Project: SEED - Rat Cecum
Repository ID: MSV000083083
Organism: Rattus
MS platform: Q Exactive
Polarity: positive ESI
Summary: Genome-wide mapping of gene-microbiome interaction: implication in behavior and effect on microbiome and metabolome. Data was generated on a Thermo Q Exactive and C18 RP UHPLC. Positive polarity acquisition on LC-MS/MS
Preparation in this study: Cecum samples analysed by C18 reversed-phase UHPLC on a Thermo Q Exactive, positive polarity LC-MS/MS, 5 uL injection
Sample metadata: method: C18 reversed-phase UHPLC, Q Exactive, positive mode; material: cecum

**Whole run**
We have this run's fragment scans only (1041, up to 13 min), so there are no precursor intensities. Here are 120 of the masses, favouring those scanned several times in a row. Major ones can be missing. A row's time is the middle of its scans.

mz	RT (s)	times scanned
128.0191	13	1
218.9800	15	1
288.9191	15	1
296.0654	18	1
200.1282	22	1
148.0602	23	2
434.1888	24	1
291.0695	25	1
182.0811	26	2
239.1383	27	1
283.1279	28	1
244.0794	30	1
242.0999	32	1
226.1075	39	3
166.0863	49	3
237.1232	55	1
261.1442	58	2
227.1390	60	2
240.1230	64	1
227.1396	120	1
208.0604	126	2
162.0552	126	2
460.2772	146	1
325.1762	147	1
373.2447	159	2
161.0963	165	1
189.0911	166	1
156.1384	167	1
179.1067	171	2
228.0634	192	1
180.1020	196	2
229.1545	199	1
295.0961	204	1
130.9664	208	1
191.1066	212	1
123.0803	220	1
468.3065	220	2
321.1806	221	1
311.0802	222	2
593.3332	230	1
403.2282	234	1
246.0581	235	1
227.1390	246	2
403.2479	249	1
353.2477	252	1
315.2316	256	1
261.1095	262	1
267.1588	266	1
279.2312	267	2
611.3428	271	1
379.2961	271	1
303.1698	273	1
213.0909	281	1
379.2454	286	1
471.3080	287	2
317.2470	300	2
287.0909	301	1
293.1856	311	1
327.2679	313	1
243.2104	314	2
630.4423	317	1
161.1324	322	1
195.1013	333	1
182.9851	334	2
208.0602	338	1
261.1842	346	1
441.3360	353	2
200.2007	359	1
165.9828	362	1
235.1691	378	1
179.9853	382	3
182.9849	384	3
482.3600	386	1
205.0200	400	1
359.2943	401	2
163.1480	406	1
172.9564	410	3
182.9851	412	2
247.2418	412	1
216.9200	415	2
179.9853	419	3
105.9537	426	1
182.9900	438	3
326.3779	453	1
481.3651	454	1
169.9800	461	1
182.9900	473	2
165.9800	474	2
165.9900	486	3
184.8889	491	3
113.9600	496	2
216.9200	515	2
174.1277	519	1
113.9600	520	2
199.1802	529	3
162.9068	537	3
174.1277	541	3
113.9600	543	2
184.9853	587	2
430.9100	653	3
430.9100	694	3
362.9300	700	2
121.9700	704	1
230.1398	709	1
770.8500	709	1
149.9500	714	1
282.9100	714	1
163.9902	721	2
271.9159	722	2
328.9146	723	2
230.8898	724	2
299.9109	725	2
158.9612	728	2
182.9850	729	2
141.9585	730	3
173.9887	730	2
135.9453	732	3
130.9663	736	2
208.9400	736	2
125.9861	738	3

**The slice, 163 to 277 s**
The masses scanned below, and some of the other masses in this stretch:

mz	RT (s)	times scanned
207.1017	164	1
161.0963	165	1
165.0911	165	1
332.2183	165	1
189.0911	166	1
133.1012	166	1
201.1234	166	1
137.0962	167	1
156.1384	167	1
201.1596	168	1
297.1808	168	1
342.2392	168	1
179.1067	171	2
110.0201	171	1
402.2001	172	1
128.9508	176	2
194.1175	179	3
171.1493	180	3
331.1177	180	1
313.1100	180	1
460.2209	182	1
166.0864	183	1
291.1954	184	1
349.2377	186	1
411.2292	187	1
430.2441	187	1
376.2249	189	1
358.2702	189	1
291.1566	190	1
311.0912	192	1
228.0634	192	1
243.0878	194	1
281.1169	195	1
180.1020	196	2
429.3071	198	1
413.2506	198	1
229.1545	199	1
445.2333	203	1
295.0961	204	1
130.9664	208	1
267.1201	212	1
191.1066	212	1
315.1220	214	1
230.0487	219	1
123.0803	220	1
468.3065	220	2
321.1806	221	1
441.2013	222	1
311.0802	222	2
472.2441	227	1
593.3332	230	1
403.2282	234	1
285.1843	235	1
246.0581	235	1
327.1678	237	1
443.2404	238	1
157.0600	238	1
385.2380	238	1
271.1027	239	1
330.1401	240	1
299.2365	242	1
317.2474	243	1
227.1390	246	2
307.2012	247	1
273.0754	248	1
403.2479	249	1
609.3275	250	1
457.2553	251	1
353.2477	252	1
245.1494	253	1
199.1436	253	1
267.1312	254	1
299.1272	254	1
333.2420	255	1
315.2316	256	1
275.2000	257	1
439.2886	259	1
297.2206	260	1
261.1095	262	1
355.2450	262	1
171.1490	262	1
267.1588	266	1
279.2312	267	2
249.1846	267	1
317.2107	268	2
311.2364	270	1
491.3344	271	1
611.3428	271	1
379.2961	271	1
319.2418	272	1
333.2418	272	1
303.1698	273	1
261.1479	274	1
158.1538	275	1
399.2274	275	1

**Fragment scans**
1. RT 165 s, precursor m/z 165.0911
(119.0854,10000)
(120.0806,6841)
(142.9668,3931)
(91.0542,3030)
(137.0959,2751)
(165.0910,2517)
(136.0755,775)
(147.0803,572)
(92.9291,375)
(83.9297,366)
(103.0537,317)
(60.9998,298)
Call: Precursor loses CO to 137.0959, CH2O2 to 119.0854. Low-mass fragments fit 137.0959 C9H13O+, 136.0755 C8H10NO+, 120.0806 C8H10N+, 119.0854 C9H11+, 91.0542 C7H7+. No formula scored well. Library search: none.

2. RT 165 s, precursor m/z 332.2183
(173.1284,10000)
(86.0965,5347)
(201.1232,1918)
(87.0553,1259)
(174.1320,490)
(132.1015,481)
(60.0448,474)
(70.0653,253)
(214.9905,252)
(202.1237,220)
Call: Likely formula C15H29N3O5 ([M+H]+, ion C15H30N3O5+). Likely class: Carboxylic acids and derivatives.
Fragment ions: 60.0448: C2H6NO+ | 86.0965: C5H12N+ | 87.0553: C3H7N2O+ | 132.1015: C6H14NO2+ | 173.1284: C8H17N2O2+ | 201.1232: C9H17N2O3+
Chance of each structure for C15H29N3O5 [M+H]+: Ser-Ile-Ile, CCC(C)C(NC(=O)C(NC(=O)C(N)CO)C(C)CC)C(=O)O (0.16) | Ser-Ile-Leu, CCC(C)C(NC(=O)C(N)CO)C(=O)NC(CC(C)C)C(=O)O (0.10) | Ser-Leu-Leu, CC(C)CC(NC(=O)C(CC(C)C)NC(=O)C(N)CO)C(=O)O (0.04) | Ser-Leu-Ile, CCC(C)C(NC(=O)C(CC(C)C)NC(=O)C(N)CO)C(=O)O (0.04) | something else (0.66)

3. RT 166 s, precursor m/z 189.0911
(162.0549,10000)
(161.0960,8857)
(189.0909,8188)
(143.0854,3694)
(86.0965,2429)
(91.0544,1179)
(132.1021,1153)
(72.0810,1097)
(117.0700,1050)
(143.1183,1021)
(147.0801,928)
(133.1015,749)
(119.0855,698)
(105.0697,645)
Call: Precursor loses CO to 161.0960, CH2O2 to 143.0854. Low-mass fragments fit 143.0854 C11H11+, 133.1015 C10H13+, 119.0855 C9H11+, 117.0700 C9H9+, 105.0697 C8H9+, 91.0544 C7H7+, 86.0965 C5H12N+, 72.0810 C4H10N+. No formula scored well. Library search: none.

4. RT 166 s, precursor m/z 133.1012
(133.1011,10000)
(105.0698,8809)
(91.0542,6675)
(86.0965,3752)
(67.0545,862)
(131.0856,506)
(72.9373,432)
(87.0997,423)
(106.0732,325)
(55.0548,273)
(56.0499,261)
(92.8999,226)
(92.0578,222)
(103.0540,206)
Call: Precursor loses C2H4 to 105.0698, C3H6 to 91.0542. Low-mass fragments fit 131.0856 C10H11+, 105.0698 C8H9+, 91.0542 C7H7+, 67.0545 C5H7+. No formula scored well. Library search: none.

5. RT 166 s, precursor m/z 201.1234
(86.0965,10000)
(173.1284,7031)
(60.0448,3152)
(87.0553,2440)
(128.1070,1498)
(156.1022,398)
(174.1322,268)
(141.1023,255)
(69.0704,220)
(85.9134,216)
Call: Likely formula C9H16N2O3 ([M+H]+, ion C9H17N2O3+).
Fragment ions: 60.0448: C2H6NO+ | 86.0965: C5H12N+ | 87.0553: C3H7N2O+ | 128.1070: C7H14NO+ (C2H3NO2 lost) | 173.1284: C8H17N2O2+ (CO lost)
Chance of each structure for C9H16N2O3 [M+H]+: Cyclo-(Ile-Ser), CCC(C)C1NC(=O)C(CO)NC1=O (0.22) | CC(C)CC1N=C(O)C(CO)N=C1O (0.19) | something else (0.59)

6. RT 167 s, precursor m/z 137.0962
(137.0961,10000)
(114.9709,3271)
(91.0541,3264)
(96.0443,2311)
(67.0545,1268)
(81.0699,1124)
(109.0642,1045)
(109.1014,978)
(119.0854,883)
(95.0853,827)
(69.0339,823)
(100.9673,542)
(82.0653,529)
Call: The ion is C9H13O+.
Fragment ions: 67.0545: C5H7+ (C4H6O lost) | 69.0339: C4H5O+ (C5H8 lost) | 81.0699: C6H9+ (C3H4O lost) | 91.0541: C7H7+ (C2H6O lost) | 95.0853: C7H11+ (C2H2O lost) | 109.0642: C7H9O+ (C2H4 lost) | 109.1014: C8H13+ (CO lost) | 119.0854: C9H11+ (H2O lost) | 137.0961: C9H13O+ precursor

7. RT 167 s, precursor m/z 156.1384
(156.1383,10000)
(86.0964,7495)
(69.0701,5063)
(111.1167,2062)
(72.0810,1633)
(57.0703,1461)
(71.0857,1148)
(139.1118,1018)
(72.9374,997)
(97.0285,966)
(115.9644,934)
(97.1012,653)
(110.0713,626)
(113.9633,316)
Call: Tentatively the lipid FA 9:1 amide (C9H17NO, [M+H]+).
Fragment ions: 57.0703: C4H9+ (C5H9NO lost) | 69.0701: C5H9+ (C4H9NO lost) | 71.0857: C5H11+ (C4H7NO lost) | 72.0810: C4H10N+ (C5H8O lost) | 86.0964: C5H12N+ (C4H6O lost) | 97.1012: C7H13+ (C2H5NO lost) | 111.1167: C8H15+ (CH3NO lost) | 139.1118: C9H15O+ (NH3 lost) | 156.1383: C9H18NO+ precursor

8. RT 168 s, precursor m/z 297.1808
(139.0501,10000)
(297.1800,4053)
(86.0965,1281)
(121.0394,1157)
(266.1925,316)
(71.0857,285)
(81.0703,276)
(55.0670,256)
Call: Likely formula C15H24N2O4 ([M+H]+, ion C15H25N2O4+). This scan alone may not settle the call.
Fragment ions: 86.0965: C5H12N+ | 121.0394: C6H5N2O+ | 139.0501: C6H7N2O2+ | 297.1800: C15H25N2O4+ precursor
Chance of each structure for C15H24N2O4 [M+H]+: CCOC(=O)c1cnn(C)c1COC1CCCC(OC)C1 (0.10) | something else (0.90)

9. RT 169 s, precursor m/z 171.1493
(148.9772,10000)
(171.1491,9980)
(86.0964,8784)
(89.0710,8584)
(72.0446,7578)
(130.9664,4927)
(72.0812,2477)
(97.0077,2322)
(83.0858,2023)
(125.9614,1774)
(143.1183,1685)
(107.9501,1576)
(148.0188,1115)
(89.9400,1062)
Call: Tentative composition C9H19N2O+.
Fragment ions: 72.0446: C3H6NO+ (C6H13N lost) | 72.0812: C4H10N+ (C5H9NO lost) | 83.0858: C6H11+ (C3H8N2O lost) | 86.0964: C5H12N+ (C4H7NO lost) | 89.0710: C3H9N2O+ (C6H10 lost) | 143.1183: C7H15N2O+ (C2H4 lost) | 171.1491: C9H19N2O+ precursor

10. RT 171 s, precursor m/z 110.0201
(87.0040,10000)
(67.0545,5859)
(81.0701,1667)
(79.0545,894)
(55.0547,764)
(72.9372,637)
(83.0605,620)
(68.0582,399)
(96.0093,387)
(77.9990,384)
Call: Reads as inorganic or metal-containing ion. This scan alone may not settle the call.

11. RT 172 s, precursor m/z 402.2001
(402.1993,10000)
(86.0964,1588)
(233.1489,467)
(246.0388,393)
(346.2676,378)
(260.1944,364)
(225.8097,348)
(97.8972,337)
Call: Tentatively Thr-Ile-Phe, CCC(C)C(NC(=O)C(N)C(C)O)C(=O)NC(Cc1ccccc1)C(=O)O or a related isomer (C19H29N3O5, [M+Na]+). Another ion of the same compound would help confirm this.
Fragment ions: 86.0964: C5H12N+ | 233.1489: C10H21N2O4+ | 402.1993: C19H29N3NaO5+ precursor

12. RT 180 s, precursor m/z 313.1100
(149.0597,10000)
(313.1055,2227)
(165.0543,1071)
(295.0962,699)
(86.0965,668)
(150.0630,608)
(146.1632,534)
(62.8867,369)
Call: Low-mass fragments fit 86.0965 C5H12N+. Formula candidates: C15H21O5S+, score 0.25. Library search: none.

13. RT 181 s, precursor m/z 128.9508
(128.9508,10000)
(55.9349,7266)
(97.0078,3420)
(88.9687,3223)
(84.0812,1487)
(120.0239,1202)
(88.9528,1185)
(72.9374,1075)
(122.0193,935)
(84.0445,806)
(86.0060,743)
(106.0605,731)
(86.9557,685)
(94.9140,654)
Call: Reads as inorganic or metal-containing ion.

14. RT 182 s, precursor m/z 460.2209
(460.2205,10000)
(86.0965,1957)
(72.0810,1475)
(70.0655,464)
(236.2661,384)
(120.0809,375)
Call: Tentative composition C25H31N3NaO4+. This scan alone may not settle the call.
Fragment ions: 70.0655: C4H8N+ | 72.0810: C4H10N+ | 86.0965: C5H12N+ | 120.0809: C8H10N+ | 460.2205: C25H31N3NaO4+ precursor
Chance of each structure for C25H31N3O4 [M+Na]+: Dicoumaroyl Spermidine, O=C(C=Cc1ccc(O)cc1)NCCCCNCCCNC(=O)C=Cc1ccc(O)cc1 (0.10) | O=C1CC(c2ccc(O)cc2)NCCCN(C(=O)C=Cc2ccc(O)cc2)CCCCN1 (0.09) | Lunarine, O=C1CCC23C=CC(=O)NCCCCNCCCNC(=O)C=Cc4ccc(c2c4)OC3C1 (0.06) | something else (0.75)

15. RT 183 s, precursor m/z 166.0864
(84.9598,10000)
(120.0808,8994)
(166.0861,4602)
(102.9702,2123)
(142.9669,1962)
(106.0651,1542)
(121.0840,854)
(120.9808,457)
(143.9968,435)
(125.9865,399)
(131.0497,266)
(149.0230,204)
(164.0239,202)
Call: The ion is C9H12NO2+.

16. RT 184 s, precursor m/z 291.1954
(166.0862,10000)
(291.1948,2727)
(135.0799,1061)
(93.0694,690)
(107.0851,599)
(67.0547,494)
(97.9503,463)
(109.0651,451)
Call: Tentative composition C18H27O3+. Some main peaks are unassigned, so the spectrum may be mixed.

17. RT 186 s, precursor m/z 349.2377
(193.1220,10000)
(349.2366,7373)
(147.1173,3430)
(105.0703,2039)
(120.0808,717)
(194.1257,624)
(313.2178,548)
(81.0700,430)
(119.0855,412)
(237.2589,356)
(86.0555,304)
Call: Tentative composition C21H33O4+.
Fragment ions: 81.0700: C6H9+ | 105.0703: C8H9+ | 119.0855: C9H11+ | 147.1173: C11H15+ | 193.1220: C12H17O2+ | 349.2366: C21H33O4+ precursor
Chance of each structure for C21H32O4 [M+H]+: Alfadolone, CC12CC(=O)C3C(CCC4CC(O)CCC43C)C1CCC2C(=O)CO (0.38) | something else (0.62)

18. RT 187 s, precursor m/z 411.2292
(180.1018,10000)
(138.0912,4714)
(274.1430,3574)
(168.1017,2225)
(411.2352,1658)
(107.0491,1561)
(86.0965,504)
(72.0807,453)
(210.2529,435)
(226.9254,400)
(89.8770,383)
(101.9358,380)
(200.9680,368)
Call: Likely formula C24H30N2O4 ([M+H]+, ion C24H31N2O4+).
Fragment ions: 72.0807: C4H10N+ | 86.0965: C5H12N+ | 107.0491: C7H7O+ | 138.0912: C8H12NO+ | 168.1017: C9H14NO2+ | 180.1018: C10H14NO2+ | 274.1430: C16H20NO3+

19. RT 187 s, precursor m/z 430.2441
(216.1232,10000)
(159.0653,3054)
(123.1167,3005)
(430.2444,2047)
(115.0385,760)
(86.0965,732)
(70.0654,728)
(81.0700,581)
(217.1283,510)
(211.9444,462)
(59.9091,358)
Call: Likely COC(=O)CCC(=O)OCCN1C(C)(C)CC(OC(=O)CCC(=O)OC)CC1(C)C (C21H35NO8, [M+H]+). Likely class: Carboxylic acids and derivatives.
Fragment ions: 70.0654: C4H8N+ | 81.0700: C6H9+ | 86.0965: C5H12N+ | 115.0385: C5H7O3+ | 123.1167: C9H15+ | 159.0653: C7H11O4+ | 216.1232: C10H18NO4+ | 430.2444: C21H36NO8+ precursor
Chance of each structure for C21H35NO8 [M+H]+: COC(=O)CCC(=O)OCCN1C(C)(C)CC(OC(=O)CCC(=O)OC)CC1(C)C (0.76) | something else (0.24)

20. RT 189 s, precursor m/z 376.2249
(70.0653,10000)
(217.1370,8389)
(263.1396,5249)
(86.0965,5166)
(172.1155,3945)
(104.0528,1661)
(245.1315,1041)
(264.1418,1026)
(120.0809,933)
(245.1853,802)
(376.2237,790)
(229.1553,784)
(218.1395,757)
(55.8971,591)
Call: Likely formula C20H29N3O4 ([M+H]+, ion C20H30N3O4+).
Fragment ions: 70.0653: C4H8N+ | 86.0965: C5H12N+ | 120.0809: C8H10N+ | 229.1553: C11H21N2O3+ | 245.1315: C19H17+ | 245.1853: C12H25N2O3+ | 263.1396: C14H19N2O3+ | 376.2237: C20H30N3O4+ precursor

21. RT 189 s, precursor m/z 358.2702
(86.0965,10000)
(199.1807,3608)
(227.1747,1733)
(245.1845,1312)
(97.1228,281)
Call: Likely formula C18H35N3O4 ([M+H]+, ion C18H36N3O4+).
Fragment ions: 86.0965: C5H12N+ | 199.1807: C11H23N2O+ | 227.1747: C12H23N2O2+
Chance of each structure for C18H35N3O4 [M+H]+: Leu-leu-leu, CC(C)CC(N)C(=O)NC(CC(C)C)C(=O)NC(CC(C)C)C(=O)O (0.15) | Ile-Ile-Ile, CCC(C)C(N)C(=O)NC(C(=O)NC(C(=O)O)C(C)CC)C(C)CC (0.04) | something else (0.81)

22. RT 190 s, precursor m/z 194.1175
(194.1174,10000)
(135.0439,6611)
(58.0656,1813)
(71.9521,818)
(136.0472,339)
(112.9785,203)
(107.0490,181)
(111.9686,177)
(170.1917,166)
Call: Tentatively (4-carboxyphenyl)methyl-trimethylazanium, C[N+](C)(C)Cc1ccc(C(=O)O)cc1 (C11H16NO2, [M]+).
Fragment ions: 58.0656: C3H8N+ | 135.0439: C8H7O2+ (C3H9N lost) | 194.1174: C11H16NO2+ precursor
Chance of each structure for C11H16NO2 [M]+: (4-carboxyphenyl)methyl-trimethylazanium, C[N+](C)(C)Cc1ccc(C(=O)O)cc1 (0.57) | (3-carboxyphenyl)methyl-trimethylazanium, C[N+](C)(C)Cc1cccc(C(=O)O)c1 (0.06) | something else (0.37)

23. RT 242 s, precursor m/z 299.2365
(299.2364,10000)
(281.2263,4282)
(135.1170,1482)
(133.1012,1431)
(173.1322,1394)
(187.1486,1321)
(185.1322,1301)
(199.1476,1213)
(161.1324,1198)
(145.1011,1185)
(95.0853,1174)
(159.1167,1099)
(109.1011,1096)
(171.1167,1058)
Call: The ion is C21H31O+.
Fragment ions: 95.0853: C7H11+ | 109.1011: C8H13+ | 133.1012: C10H13+ | 135.1170: C10H15+ | 145.1011: C11H13+ | 159.1167: C12H15+ | 161.1324: C12H17+ | 171.1167: C13H15+ | 173.1322: C13H17+ | 185.1322: C14H17+ | 187.1486: C14H19+ | 199.1476: C15H19+ | 281.2263: C21H29+ (H2O lost) | 299.2364: C21H31O+ precursor

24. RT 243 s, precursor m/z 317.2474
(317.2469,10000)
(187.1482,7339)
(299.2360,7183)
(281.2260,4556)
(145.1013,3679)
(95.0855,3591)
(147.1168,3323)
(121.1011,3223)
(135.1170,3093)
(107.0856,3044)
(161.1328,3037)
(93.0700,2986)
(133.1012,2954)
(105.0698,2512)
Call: Level 3: C21H32O2 | [M+H]+ | pregnenolone or isomer | CC(=O)C1CCC2C3CC=C4CC(O)CCC4(C)C3CCC12C.
Fragment ions: 93.0700: C7H9+ | 95.0855: C7H11+ | 105.0698: C8H9+ | 107.0856: C8H11+ | 121.1011: C9H13+ | 133.1012: C10H13+ | 135.1170: C10H15+ | 145.1013: C11H13+ | 147.1168: C11H15+ | 161.1328: C12H17+ | 187.1482: C14H19+ | 281.2260: C21H29+ (2 H2O lost) | 299.2360: C21H31O+ (H2O lost) | 317.2469: C21H33O2+ precursor

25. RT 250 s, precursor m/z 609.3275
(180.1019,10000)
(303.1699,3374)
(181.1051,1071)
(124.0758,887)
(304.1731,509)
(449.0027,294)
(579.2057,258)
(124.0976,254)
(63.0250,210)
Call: Tentative composition C33H45N4O7+. Likely class: Tetrapyrroles and derivatives.
Fragment ions: 124.0758: C7H10NO+ | 180.1019: C10H14NO2+ | 303.1699: C17H23N2O3+

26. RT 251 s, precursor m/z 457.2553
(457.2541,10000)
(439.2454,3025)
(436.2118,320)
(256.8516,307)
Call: Tentative composition C25H38NaO6+.
Fragment ions: 439.2454: C25H36NaO5+ (H2O lost) | 457.2541: C25H38NaO6+ precursor

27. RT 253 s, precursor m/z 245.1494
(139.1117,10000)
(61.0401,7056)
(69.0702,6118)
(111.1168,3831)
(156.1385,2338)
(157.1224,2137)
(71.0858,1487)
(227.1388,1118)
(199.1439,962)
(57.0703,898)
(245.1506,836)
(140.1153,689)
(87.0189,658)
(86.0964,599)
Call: Tentatively 2-(carbamoylcarbamoyl)-2-ethyl-3-methylhexanoic acid, CCCC(C)C(CC)(C(=O)O)C(=O)NC(N)=O (C11H20N2O4, [M+H]+). Likely class: Carboxylic acids and derivatives.
Fragment ions: 57.0703: C4H9+ | 69.0702: C5H9+ | 71.0858: C5H11+ | 86.0964: C5H12N+ | 87.0189: C2H3N2O2+ | 111.1168: C8H15+ | 139.1117: C9H15O+ | 156.1385: C9H18NO+ (C2H3NO3 lost) | 157.1224: C9H17O2+ (C2H4N2O2 lost) | 199.1439: C10H19N2O2+ (CH2O2 lost) | 227.1388: C11H19N2O3+ (H2O lost) | 245.1506: C11H21N2O4+ precursor
Chance of each structure for C11H20N2O4 [M+H]+: 2-(carbamoylcarbamoyl)-2-ethyl-3-methylhexanoic acid, CCCC(C)C(CC)(C(=O)O)C(=O)NC(N)=O (0.67) | something else (0.33)

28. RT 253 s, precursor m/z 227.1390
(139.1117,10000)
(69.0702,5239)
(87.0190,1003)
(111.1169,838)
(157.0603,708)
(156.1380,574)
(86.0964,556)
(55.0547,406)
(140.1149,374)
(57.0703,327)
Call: Tentatively pentobarbital, CCCC(C)C1(CC)C(=O)NC(=O)NC1=O (C11H18N2O3, [M+H]+).
Fragment ions: 55.0547: C4H7+ | 69.0702: C5H9+ | 86.0964: C5H12N+ | 87.0190: C2H3N2O2+ | 111.1169: C8H15+ | 139.1117: C9H15O+ (C2H4N2O2 lost) | 156.1380: C9H18NO+ (C2HNO2 lost) | 157.0603: C6H9N2O3+ (C5H10 lost)
Chance of each structure for C11H18N2O3 [M+H]+: pentobarbital, CCCC(C)C1(CC)C(=O)NC(=O)NC1=O (0.66) | Amobarbital, CCC1(CCC(C)C)C(=O)N=C(O)NC1=O (0.20) | something else (0.14)

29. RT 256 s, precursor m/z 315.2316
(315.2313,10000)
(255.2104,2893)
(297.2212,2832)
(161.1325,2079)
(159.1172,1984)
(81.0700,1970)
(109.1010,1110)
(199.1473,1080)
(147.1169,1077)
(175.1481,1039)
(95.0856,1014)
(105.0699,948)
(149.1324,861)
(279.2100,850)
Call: The ion is C21H31O2+. Likely class: Steroids and steroid derivatives.
Fragment ions: 81.0700: C6H9+ | 95.0856: C7H11+ | 105.0699: C8H9+ | 109.1010: C8H13+ | 147.1169: C11H15+ | 149.1324: C11H17+ | 159.1172: C12H15+ | 161.1325: C12H17+ | 175.1481: C13H19+ | 199.1473: C15H19+ | 255.2104: C19H27+ (C2H4O2 lost) | 279.2100: C21H27+ (2 H2O lost) | 297.2212: C21H29O+ (H2O lost) | 315.2313: C21H31O2+ precursor

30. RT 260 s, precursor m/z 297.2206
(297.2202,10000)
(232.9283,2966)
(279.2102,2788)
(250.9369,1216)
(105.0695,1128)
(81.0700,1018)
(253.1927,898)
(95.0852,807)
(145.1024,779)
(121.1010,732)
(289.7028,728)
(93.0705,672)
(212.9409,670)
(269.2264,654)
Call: Tentative composition C21H29O+.
Fragment ions: 81.0700: C6H9+ | 93.0705: C7H9+ | 95.0852: C7H11+ | 105.0695: C8H9+ | 121.1010: C9H13+ | 269.2264: C20H29+ (CO lost) | 279.2102: C21H27+ (H2O lost) | 297.2202: C21H29O+ precursor
Chance of each structure: Alfaxalone, CC(=O)C1CCC2C3CCC4CC(O)CCC4(C)C3C(=O)CC12C as [M+H-2H2O]+ (0.14) | C=C1C=C2C=CC3C(CCC4(C)C(=O)CCC34)C2CC1CC as [M+H]+ (0.05) | C=CC1=CC=C2C3CCC4CCCCC4(C)C3C(=O)CC12C as [M+H]+ (0.04) | something else (0.77)

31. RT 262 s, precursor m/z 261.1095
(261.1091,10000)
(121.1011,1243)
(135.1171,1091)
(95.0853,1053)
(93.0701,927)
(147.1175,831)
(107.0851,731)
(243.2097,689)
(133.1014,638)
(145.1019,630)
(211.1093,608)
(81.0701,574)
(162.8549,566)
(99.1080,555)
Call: Tentative composition C13H18NaO4+.
Fragment ions: 81.0701: C6H9+ | 93.0701: C7H9+ | 95.0853: C7H11+ | 107.0851: C8H11+ | 121.1011: C9H13+ | 133.1014: C10H13+ | 135.1171: C10H15+ | 145.1019: C11H13+ | 147.1175: C11H15+ | 261.1091: C13H18NaO4+ precursor
Chance of each structure for C13H18O4 [M+Na]+: 3-(carboxymethyl)adamantane-1-carboxylic acid, O=C(O)CC12CC3CC(C1)CC(C(=O)O)(C3)C2 (0.13) | something else (0.87)

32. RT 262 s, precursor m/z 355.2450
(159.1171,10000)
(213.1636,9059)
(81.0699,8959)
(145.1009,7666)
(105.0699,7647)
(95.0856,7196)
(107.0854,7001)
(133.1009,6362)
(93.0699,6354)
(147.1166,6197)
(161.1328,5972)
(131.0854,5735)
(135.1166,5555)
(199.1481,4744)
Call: Low-mass fragments fit 161.1328 C12H17+, 159.1171 C12H15+, 147.1166 C11H15+, 145.1009 C11H13+, 135.1166 C10H15+, 133.1009 C10H13+, 131.0854 C10H11+, 107.0854 C8H11+, 105.0699 C8H9+, 95.0856 C7H11+, 93.0699 C7H9+, 81.0699 C6H9+. Formula candidates: C18H36NaO5+, score 0.11. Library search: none.

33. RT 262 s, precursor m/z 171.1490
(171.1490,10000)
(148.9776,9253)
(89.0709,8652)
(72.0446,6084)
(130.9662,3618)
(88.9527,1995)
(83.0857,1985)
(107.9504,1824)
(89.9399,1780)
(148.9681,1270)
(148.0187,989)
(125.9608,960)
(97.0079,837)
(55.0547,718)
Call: Tentative composition C9H19N2O+.

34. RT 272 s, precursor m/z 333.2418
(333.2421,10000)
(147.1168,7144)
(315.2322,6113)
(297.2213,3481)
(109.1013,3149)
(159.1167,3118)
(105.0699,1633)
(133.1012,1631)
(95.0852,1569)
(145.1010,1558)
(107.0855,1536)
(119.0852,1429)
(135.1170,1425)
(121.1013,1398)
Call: Likely formula C21H32O3 ([M+H]+, ion C21H33O3+).
Fragment ions: 95.0852: C7H11+ | 105.0699: C8H9+ | 107.0855: C8H11+ | 109.1013: C8H13+ | 119.0852: C9H11+ | 121.1013: C9H13+ | 133.1012: C10H13+ | 135.1170: C10H15+ | 145.1010: C11H13+ | 147.1168: C11H15+ | 159.1167: C12H15+ | 297.2213: C21H29O+ (2 H2O lost) | 315.2322: C21H31O2+ (H2O lost) | 333.2421: C21H33O3+ precursor

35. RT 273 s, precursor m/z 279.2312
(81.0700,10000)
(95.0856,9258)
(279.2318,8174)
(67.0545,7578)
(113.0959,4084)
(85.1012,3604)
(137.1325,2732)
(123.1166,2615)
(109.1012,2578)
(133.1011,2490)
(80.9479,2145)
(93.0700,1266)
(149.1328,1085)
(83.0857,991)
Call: The ion is C18H31O2+. Likely class: Fatty Acyls.
Fragment ions: 67.0545: C5H7+ | 81.0700: C6H9+ | 83.0857: C6H11+ | 85.1012: C6H13+ | 93.0700: C7H9+ | 95.0856: C7H11+ | 109.1012: C8H13+ | 113.0959: C7H13O+ | 123.1166: C9H15+ | 133.1011: C10H13+ | 137.1325: C10H17+ | 149.1328: C11H17+ | 279.2318: C18H31O2+ precursor

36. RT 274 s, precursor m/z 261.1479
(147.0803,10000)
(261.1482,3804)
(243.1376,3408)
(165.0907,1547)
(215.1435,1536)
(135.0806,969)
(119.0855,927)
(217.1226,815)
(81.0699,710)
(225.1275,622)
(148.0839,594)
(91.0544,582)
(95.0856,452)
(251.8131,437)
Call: The ion is C16H21O3+.
Fragment ions: 81.0699: C6H9+ | 91.0544: C7H7+ | 95.0856: C7H11+ | 119.0855: C9H11+ | 135.0806: C9H11O+ | 147.0803: C10H11O+ | 165.0907: C10H13O2+ (C6H8O lost) | 215.1435: C15H19O+ (CH2O2 lost) | 217.1226: C14H17O2+ (C2H4O lost) | 225.1275: C16H17O+ (2 H2O lost) | 243.1376: C16H19O2+ (H2O lost) | 261.1482: C16H21O3+ precursor

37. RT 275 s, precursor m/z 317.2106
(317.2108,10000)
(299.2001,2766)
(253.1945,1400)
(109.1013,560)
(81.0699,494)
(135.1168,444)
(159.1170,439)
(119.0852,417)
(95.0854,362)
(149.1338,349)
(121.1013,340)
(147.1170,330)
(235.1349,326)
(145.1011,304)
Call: The ion is C20H29O3+.
Fragment ions: 81.0699: C6H9+ | 95.0854: C7H11+ | 109.1013: C8H13+ | 119.0852: C9H11+ | 121.1013: C9H13+ | 135.1168: C10H15+ | 145.1011: C11H13+ | 147.1170: C11H15+ | 159.1170: C12H15+ | 253.1945: C19H25+ (CH2O2 + H2O lost) | 299.2001: C20H27O2+ (H2O lost) | 317.2108: C20H29O3+ precursor

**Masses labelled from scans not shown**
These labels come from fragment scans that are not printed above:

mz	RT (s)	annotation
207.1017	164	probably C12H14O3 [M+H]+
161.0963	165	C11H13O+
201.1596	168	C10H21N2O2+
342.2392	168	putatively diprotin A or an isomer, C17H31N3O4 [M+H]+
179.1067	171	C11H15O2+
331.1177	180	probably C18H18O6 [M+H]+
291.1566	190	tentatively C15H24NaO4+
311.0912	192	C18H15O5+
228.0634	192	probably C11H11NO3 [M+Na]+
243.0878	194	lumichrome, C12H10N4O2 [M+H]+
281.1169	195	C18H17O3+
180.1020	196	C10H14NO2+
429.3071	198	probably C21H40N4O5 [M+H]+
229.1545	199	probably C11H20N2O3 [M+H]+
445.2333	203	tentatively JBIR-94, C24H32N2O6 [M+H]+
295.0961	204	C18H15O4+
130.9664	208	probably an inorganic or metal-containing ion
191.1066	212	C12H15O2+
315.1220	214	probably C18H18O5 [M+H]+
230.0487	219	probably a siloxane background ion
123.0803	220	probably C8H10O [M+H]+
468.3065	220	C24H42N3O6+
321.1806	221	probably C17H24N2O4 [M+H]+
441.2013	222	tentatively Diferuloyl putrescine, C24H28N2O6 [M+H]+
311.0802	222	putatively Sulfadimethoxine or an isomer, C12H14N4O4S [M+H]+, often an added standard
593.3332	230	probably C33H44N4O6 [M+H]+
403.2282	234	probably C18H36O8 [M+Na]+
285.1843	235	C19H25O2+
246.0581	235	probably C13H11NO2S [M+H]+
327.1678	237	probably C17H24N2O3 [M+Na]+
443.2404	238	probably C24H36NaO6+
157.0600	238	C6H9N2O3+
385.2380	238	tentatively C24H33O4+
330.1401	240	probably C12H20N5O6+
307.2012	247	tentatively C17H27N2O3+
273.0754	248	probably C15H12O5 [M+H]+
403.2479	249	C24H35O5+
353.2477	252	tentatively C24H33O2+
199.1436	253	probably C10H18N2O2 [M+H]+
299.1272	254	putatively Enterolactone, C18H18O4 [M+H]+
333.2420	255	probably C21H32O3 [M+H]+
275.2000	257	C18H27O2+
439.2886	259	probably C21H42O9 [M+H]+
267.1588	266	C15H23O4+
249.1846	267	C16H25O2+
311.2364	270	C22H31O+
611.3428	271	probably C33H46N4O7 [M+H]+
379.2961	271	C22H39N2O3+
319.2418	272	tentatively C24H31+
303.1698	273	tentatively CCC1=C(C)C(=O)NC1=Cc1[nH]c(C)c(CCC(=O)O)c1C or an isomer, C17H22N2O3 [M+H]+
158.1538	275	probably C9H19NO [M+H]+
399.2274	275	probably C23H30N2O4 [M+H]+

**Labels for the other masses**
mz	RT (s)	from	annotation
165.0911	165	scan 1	unknown
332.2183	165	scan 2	probably C15H29N3O5 [M+H]+
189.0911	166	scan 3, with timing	probably [M+H-H2O]+ of the molecule that gives 207.1017 (C12H14O3)
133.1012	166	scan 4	unknown
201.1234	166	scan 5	probably C9H16N2O3 [M+H]+
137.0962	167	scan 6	C9H13O+
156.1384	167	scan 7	tentatively FA 9:1 amide, C9H17NO [M+H]+
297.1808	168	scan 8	probably C15H24N2O4 [M+H]+
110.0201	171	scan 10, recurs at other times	probably an inorganic or metal-containing ion (perhaps background, or a peak's tail)
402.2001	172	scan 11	tentatively Thr-Ile-Phe or an isomer, C19H29N3O5 [M+Na]+
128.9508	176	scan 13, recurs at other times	probably an inorganic or metal-containing ion (perhaps background, or a peak's tail)
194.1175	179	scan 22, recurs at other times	tentatively (4-carboxyphenyl)methyl-trimethylazanium, C11H16NO2 [M]+, usually a lab contaminant (perhaps background, or a peak's tail)
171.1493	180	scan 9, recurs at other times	tentatively C9H19N2O+ (perhaps background, or a peak's tail)
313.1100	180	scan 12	unknown
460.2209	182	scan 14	tentatively C25H31N3NaO4+
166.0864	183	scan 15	probably C9H12NO2+
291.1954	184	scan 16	tentatively C18H27O3+ (the spectrum may be mixed)
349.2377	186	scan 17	tentatively C21H33O4+
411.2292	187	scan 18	probably C24H30N2O4 [M+H]+
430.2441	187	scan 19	likely COC(=O)CCC(=O)OCCN1C(C)(C)CC(OC(=O)CCC(=O)OC)CC1(C)C, C21H35NO8 [M+H]+, usually a lab contaminant
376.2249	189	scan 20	probably C20H29N3O4 [M+H]+
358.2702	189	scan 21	probably C18H35N3O4 [M+H]+
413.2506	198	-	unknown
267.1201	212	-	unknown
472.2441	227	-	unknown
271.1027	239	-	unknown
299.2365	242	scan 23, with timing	probably [M+H-H2O]+ of the molecule that gives 317.2474 (tentatively pregnenolone or an isomer)
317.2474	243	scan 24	tentatively pregnenolone or an isomer, C21H32O2 [M+H]+
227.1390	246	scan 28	tentatively pentobarbital, C11H18N2O3 [M+H]+
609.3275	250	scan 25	tentatively C33H45N4O7+
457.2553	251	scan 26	tentatively C25H38NaO6+
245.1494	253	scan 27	tentatively 2-(carbamoylcarbamoyl)-2-ethyl-3-methylhexanoic acid, C11H20N2O4 [M+H]+
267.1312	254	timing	probably [M+Na]+ of the molecule that gives 245.1494 (C11H20N2O4)
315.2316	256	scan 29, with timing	probably [M+H-H2O]+ of the molecule that gives 333.2420 (C21H32O3)
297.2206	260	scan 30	tentatively C21H29O+
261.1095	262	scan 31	tentatively C13H18NaO4+
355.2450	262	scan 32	unknown
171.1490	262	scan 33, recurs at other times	tentatively C9H19N2O+ (perhaps background, or a peak's tail)
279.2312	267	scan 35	C18H31O2+
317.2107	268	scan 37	C20H29O3+
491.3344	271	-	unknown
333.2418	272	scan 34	probably C21H32O3 [M+H]+
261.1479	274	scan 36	C16H21O3+

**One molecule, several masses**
- At 164 s, 2 masses probably come from one molecule, C12H14O3: 207.1017 [M+H]+ and 189.0911 [M+H-H2O]+.
- At 243 s, 2 masses probably come from one molecule, tentatively pregnenolone or an isomer (C21H32O2): 317.2474 [M+H]+ and 299.2365 [M+H-H2O]+.
- At 253 s, 2 masses probably come from one molecule, tentatively 2-(carbamoylcarbamoyl)-2-ethyl-3-methylhexanoic acid (C11H20N2O4): 245.1494 [M+H]+ and 267.1312 [M+Na]+.
- At 255 s, 2 masses probably come from one molecule, C21H32O3: 333.2420 [M+H]+ and 315.2316 [M+H-H2O]+.